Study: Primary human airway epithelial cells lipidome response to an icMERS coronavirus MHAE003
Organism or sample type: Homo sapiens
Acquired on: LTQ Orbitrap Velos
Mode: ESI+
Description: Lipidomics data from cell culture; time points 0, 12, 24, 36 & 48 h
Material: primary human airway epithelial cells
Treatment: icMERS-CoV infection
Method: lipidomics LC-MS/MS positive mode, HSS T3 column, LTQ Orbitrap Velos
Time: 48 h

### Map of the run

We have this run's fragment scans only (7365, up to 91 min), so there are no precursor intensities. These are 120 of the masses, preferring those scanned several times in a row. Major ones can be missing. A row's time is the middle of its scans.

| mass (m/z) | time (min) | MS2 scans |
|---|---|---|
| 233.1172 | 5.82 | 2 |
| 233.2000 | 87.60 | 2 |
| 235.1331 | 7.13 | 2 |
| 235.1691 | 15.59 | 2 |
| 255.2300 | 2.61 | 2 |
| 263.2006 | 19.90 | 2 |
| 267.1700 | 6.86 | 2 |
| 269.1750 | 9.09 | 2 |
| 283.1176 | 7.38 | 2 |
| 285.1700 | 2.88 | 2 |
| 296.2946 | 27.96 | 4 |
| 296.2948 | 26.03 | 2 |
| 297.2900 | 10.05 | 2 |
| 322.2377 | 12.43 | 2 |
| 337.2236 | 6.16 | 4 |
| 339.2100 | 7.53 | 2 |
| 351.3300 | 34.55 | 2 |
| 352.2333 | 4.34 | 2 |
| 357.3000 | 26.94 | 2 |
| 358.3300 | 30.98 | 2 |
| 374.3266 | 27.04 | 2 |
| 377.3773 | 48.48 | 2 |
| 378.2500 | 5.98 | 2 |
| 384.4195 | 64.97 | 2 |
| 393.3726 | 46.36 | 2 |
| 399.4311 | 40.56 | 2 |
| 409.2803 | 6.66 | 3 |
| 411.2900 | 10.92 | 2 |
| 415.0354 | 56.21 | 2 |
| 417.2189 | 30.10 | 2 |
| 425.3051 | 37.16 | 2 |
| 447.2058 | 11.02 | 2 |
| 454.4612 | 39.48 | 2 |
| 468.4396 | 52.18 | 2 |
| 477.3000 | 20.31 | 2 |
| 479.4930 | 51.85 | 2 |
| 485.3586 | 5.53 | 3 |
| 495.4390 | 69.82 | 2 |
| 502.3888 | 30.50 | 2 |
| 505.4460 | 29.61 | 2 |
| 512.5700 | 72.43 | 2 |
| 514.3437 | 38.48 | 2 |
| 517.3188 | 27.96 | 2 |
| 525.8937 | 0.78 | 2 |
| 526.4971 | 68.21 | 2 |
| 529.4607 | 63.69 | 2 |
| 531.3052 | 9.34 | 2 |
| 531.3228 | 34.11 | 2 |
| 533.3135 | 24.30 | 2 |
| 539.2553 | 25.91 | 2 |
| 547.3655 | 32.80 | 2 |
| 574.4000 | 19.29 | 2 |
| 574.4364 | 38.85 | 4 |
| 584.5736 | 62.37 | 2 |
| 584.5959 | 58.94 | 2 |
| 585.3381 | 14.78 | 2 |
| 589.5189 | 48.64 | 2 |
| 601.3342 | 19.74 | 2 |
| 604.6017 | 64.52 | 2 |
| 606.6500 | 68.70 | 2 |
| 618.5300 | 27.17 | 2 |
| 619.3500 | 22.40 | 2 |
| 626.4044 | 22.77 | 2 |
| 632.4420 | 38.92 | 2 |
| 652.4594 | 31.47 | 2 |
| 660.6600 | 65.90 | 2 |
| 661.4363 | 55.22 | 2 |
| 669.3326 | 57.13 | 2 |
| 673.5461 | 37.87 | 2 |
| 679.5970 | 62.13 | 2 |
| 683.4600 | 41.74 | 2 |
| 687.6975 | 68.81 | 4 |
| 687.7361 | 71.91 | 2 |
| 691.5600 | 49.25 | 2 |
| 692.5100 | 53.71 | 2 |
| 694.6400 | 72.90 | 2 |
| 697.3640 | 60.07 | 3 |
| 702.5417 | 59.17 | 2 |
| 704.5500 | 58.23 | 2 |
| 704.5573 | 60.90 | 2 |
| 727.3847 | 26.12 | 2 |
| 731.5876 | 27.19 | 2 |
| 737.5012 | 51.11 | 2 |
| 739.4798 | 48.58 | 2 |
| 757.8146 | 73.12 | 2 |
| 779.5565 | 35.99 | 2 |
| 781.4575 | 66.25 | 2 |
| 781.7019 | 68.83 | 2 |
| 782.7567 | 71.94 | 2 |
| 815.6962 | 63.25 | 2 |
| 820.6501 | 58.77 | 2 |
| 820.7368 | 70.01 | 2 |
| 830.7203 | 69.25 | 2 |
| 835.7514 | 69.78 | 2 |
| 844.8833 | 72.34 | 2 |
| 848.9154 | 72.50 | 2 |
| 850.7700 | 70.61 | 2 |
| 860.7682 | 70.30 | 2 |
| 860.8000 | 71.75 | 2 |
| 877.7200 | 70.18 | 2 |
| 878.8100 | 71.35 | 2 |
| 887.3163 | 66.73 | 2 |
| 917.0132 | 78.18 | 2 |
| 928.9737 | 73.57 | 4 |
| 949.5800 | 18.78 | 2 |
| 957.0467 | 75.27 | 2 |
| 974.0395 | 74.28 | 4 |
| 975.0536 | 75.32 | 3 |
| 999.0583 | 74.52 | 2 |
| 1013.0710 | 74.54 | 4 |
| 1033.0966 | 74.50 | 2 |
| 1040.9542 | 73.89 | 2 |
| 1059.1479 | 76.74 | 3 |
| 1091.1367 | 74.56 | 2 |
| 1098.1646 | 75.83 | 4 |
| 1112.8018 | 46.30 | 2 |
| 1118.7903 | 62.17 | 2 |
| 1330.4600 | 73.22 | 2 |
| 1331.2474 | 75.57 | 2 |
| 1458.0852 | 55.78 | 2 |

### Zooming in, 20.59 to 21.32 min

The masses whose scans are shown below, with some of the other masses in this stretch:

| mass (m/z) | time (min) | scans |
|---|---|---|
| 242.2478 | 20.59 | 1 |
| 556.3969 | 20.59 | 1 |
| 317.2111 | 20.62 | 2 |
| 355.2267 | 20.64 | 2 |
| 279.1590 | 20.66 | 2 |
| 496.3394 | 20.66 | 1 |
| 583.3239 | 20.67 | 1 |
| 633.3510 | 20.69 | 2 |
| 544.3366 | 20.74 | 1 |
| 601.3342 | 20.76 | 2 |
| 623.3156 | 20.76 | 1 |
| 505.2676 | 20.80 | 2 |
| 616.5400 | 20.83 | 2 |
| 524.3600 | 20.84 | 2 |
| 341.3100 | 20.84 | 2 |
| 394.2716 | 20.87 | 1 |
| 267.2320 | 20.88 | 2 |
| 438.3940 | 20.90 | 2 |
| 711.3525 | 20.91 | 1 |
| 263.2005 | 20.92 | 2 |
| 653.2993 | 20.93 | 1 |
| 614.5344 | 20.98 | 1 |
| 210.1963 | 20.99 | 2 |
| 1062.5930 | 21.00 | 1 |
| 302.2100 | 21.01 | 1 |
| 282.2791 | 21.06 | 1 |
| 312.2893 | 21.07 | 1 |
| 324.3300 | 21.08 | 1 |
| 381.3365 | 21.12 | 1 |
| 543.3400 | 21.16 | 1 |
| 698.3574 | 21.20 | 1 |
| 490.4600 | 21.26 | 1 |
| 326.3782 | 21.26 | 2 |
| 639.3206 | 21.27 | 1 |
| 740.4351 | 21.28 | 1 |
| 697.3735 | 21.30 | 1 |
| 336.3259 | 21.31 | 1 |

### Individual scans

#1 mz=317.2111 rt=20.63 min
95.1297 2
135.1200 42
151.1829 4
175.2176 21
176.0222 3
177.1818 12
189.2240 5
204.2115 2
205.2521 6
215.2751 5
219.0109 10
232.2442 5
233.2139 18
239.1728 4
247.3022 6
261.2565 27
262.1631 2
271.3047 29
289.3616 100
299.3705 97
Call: Composition C20H29O3+; not identified further. A better scan would help confirm this. Some main peaks are unassigned, so the spectrum may be mixed.

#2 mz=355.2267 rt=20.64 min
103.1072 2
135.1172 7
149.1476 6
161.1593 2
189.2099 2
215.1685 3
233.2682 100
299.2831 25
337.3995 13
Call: Composition C23H31O3+; not identified further. A better scan would help confirm this. Some main peaks are unassigned, so the spectrum may be mixed.

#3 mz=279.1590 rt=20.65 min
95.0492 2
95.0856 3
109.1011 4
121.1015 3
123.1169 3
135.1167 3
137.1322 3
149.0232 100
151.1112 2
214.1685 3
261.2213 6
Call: Peaks explained: 149.0232 C8H5O3+, 109.1011 C8H13+. Ion C16H23O4+, likely [M+H]+ of C16H22O4; structure open. Confidence 0.96. Class: Benzene and substituted derivatives.

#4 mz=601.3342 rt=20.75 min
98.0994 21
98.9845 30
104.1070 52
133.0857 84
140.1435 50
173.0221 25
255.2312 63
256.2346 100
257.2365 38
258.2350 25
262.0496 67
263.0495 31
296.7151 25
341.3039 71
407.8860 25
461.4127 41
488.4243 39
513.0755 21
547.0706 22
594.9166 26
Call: Composition C27H54O12P+; not identified further. This ion alone may not settle the call.

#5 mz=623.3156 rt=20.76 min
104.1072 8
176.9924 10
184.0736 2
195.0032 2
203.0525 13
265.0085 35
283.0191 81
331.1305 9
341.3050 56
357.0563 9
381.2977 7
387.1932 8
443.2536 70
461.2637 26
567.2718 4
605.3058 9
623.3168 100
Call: Mass differences fit H2O to 605.3058, C6H10O5 to 461.2637, C6H12O6 to 443.2536. Fragment formulas: 443.2536 C21H41NaO6P+, 341.3050 C21H41O3+, 283.0191 C6H13NaO9P+, 265.0085 C6H11NaO8P+, 203.0525 C6H12NaO6+, 176.9924 C3H7NaO5P+. Probably LPI 18:0, C27H53O12P, as [M+Na]+. Confidence 0.74.

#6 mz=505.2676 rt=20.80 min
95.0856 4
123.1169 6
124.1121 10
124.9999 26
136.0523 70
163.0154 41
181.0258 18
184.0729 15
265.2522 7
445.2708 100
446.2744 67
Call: Fragments with one fitting formula: 124.1121 C8H14N+, 123.1169 C9H15+. Formula candidates: C23H42N2O8P+ 0.08.

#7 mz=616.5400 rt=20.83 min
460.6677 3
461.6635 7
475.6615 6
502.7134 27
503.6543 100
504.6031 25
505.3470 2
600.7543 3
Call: Likely inorganic or metal-containing ion. Confidence 0.80.

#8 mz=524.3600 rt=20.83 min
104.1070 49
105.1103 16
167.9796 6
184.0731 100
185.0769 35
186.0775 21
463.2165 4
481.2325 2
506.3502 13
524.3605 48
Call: Mass differences fit H2O to 506.3502. Ion formula probably C26H53NO7P+. The selected precursor is its M+2 isotope peak. Confidence 0.77.

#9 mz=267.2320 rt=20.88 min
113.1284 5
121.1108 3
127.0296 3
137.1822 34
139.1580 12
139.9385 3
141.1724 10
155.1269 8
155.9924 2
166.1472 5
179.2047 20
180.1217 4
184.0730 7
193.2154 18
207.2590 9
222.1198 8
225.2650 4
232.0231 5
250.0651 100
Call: Composition C17H31O2+; not identified further. A better scan would help confirm this. Some main peaks are unassigned, so the spectrum may be mixed.

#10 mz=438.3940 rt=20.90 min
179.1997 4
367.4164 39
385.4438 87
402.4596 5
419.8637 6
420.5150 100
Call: Composition C27H52NO3+; not identified further. A better scan would help confirm this. Some main peaks are unassigned, so the spectrum may be mixed.

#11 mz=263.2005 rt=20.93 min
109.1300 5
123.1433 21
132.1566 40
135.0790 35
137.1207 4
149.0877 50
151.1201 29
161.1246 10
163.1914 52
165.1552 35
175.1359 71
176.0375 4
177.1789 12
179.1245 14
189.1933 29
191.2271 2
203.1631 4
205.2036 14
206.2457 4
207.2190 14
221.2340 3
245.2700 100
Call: Composition C17H27O2+; not identified further. A better scan would help confirm this. Some main peaks are unassigned, so the spectrum may be mixed.

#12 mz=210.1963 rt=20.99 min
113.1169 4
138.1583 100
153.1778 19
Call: Composition C12H24N3+; not identified further. A better scan would help confirm this. Some main peaks are unassigned, so the spectrum may be mixed.

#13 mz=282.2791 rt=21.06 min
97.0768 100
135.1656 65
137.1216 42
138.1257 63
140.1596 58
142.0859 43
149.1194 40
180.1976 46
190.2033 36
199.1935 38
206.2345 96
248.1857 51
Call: Ion formula probably C18H36NO+. A better scan would help confirm this. Some main peaks are unassigned, so the spectrum may be mixed.

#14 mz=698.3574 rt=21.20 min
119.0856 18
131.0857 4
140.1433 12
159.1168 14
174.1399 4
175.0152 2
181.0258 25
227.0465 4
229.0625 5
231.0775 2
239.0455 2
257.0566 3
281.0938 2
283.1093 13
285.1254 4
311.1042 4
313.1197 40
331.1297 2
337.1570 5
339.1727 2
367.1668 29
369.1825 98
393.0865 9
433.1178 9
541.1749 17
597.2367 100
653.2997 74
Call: Mass differences fit C2H7N to 653.2997. Fragments with one fitting formula: 159.1168 C12H15+, 140.1433 C9H18N+, 119.0856 C9H11+.

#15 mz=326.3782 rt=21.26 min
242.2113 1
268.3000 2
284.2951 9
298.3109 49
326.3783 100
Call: Ion formula probably C22H48N+. A better scan would help confirm this.

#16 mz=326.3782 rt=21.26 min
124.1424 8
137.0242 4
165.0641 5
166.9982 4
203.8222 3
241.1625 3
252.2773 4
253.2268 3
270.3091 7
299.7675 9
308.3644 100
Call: Ion formula probably C22H48N+. A better scan would help confirm this.

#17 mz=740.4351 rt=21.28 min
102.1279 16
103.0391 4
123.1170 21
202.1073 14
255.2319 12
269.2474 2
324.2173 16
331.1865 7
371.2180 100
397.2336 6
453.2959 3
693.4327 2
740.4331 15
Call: Fragments with one fitting formula: 123.1170 C9H15+, 102.1279 C6H16N+. Formula candidates: C35H67NO13P+ 0.09.

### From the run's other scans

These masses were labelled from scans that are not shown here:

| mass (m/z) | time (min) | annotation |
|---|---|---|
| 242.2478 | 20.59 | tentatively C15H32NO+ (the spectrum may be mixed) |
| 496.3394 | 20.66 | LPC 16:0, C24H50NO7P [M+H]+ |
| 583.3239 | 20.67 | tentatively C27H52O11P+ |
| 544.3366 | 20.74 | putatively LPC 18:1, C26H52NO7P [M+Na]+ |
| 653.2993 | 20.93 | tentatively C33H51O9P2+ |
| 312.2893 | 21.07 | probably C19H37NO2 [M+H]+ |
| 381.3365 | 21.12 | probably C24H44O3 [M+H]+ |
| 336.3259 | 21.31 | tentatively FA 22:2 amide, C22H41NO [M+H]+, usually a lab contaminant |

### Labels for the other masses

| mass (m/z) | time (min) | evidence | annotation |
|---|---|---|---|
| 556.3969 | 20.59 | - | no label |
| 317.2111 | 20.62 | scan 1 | probably C20H29O3+ (the spectrum may be mixed) |
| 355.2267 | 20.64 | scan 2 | probably C23H31O3+ (the spectrum may be mixed) |
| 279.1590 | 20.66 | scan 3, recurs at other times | probably C16H22O4 [M+H]+ (perhaps background, or a peak's tail) |
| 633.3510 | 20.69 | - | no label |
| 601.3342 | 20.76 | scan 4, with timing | probably [M+H]+ of the molecule that gives 623.3156 (likely LPI 18:0) |
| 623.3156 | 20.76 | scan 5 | likely LPI 18:0, C27H53O12P [M+Na]+ |
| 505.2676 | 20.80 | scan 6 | no label |
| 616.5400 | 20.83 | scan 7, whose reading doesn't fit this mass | no label |
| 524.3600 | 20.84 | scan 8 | perhaps an isotope peak of C26H53NO7P+ |
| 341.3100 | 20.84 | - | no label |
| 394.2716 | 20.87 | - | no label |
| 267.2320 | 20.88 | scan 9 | probably C17H31O2+ (the spectrum may be mixed) |
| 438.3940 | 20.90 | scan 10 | probably C27H52NO3+ (the spectrum may be mixed) |
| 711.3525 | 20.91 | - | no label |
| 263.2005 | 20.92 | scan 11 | probably C17H27O2+ (the spectrum may be mixed) |
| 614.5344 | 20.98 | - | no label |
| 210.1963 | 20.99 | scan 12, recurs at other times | probably C12H24N3+ (the spectrum may be mixed) (perhaps background, or a peak's tail) |
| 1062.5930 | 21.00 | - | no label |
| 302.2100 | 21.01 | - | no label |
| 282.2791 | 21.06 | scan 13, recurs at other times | tentatively C18H36NO+ (the spectrum may be mixed) (perhaps background, or a peak's tail) |
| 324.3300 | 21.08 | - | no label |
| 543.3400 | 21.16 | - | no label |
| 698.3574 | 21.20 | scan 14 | no label |
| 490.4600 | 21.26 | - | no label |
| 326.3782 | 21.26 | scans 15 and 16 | tentatively C22H48N+ |
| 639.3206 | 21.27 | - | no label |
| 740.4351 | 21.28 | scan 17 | no label |
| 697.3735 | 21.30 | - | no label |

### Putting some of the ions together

- At 20.76 min, 2 masses probably come from one molecule, likely LPI 18:0 (C27H53O12P): 623.3156 [M+Na]+ and 601.3342 [M+H]+.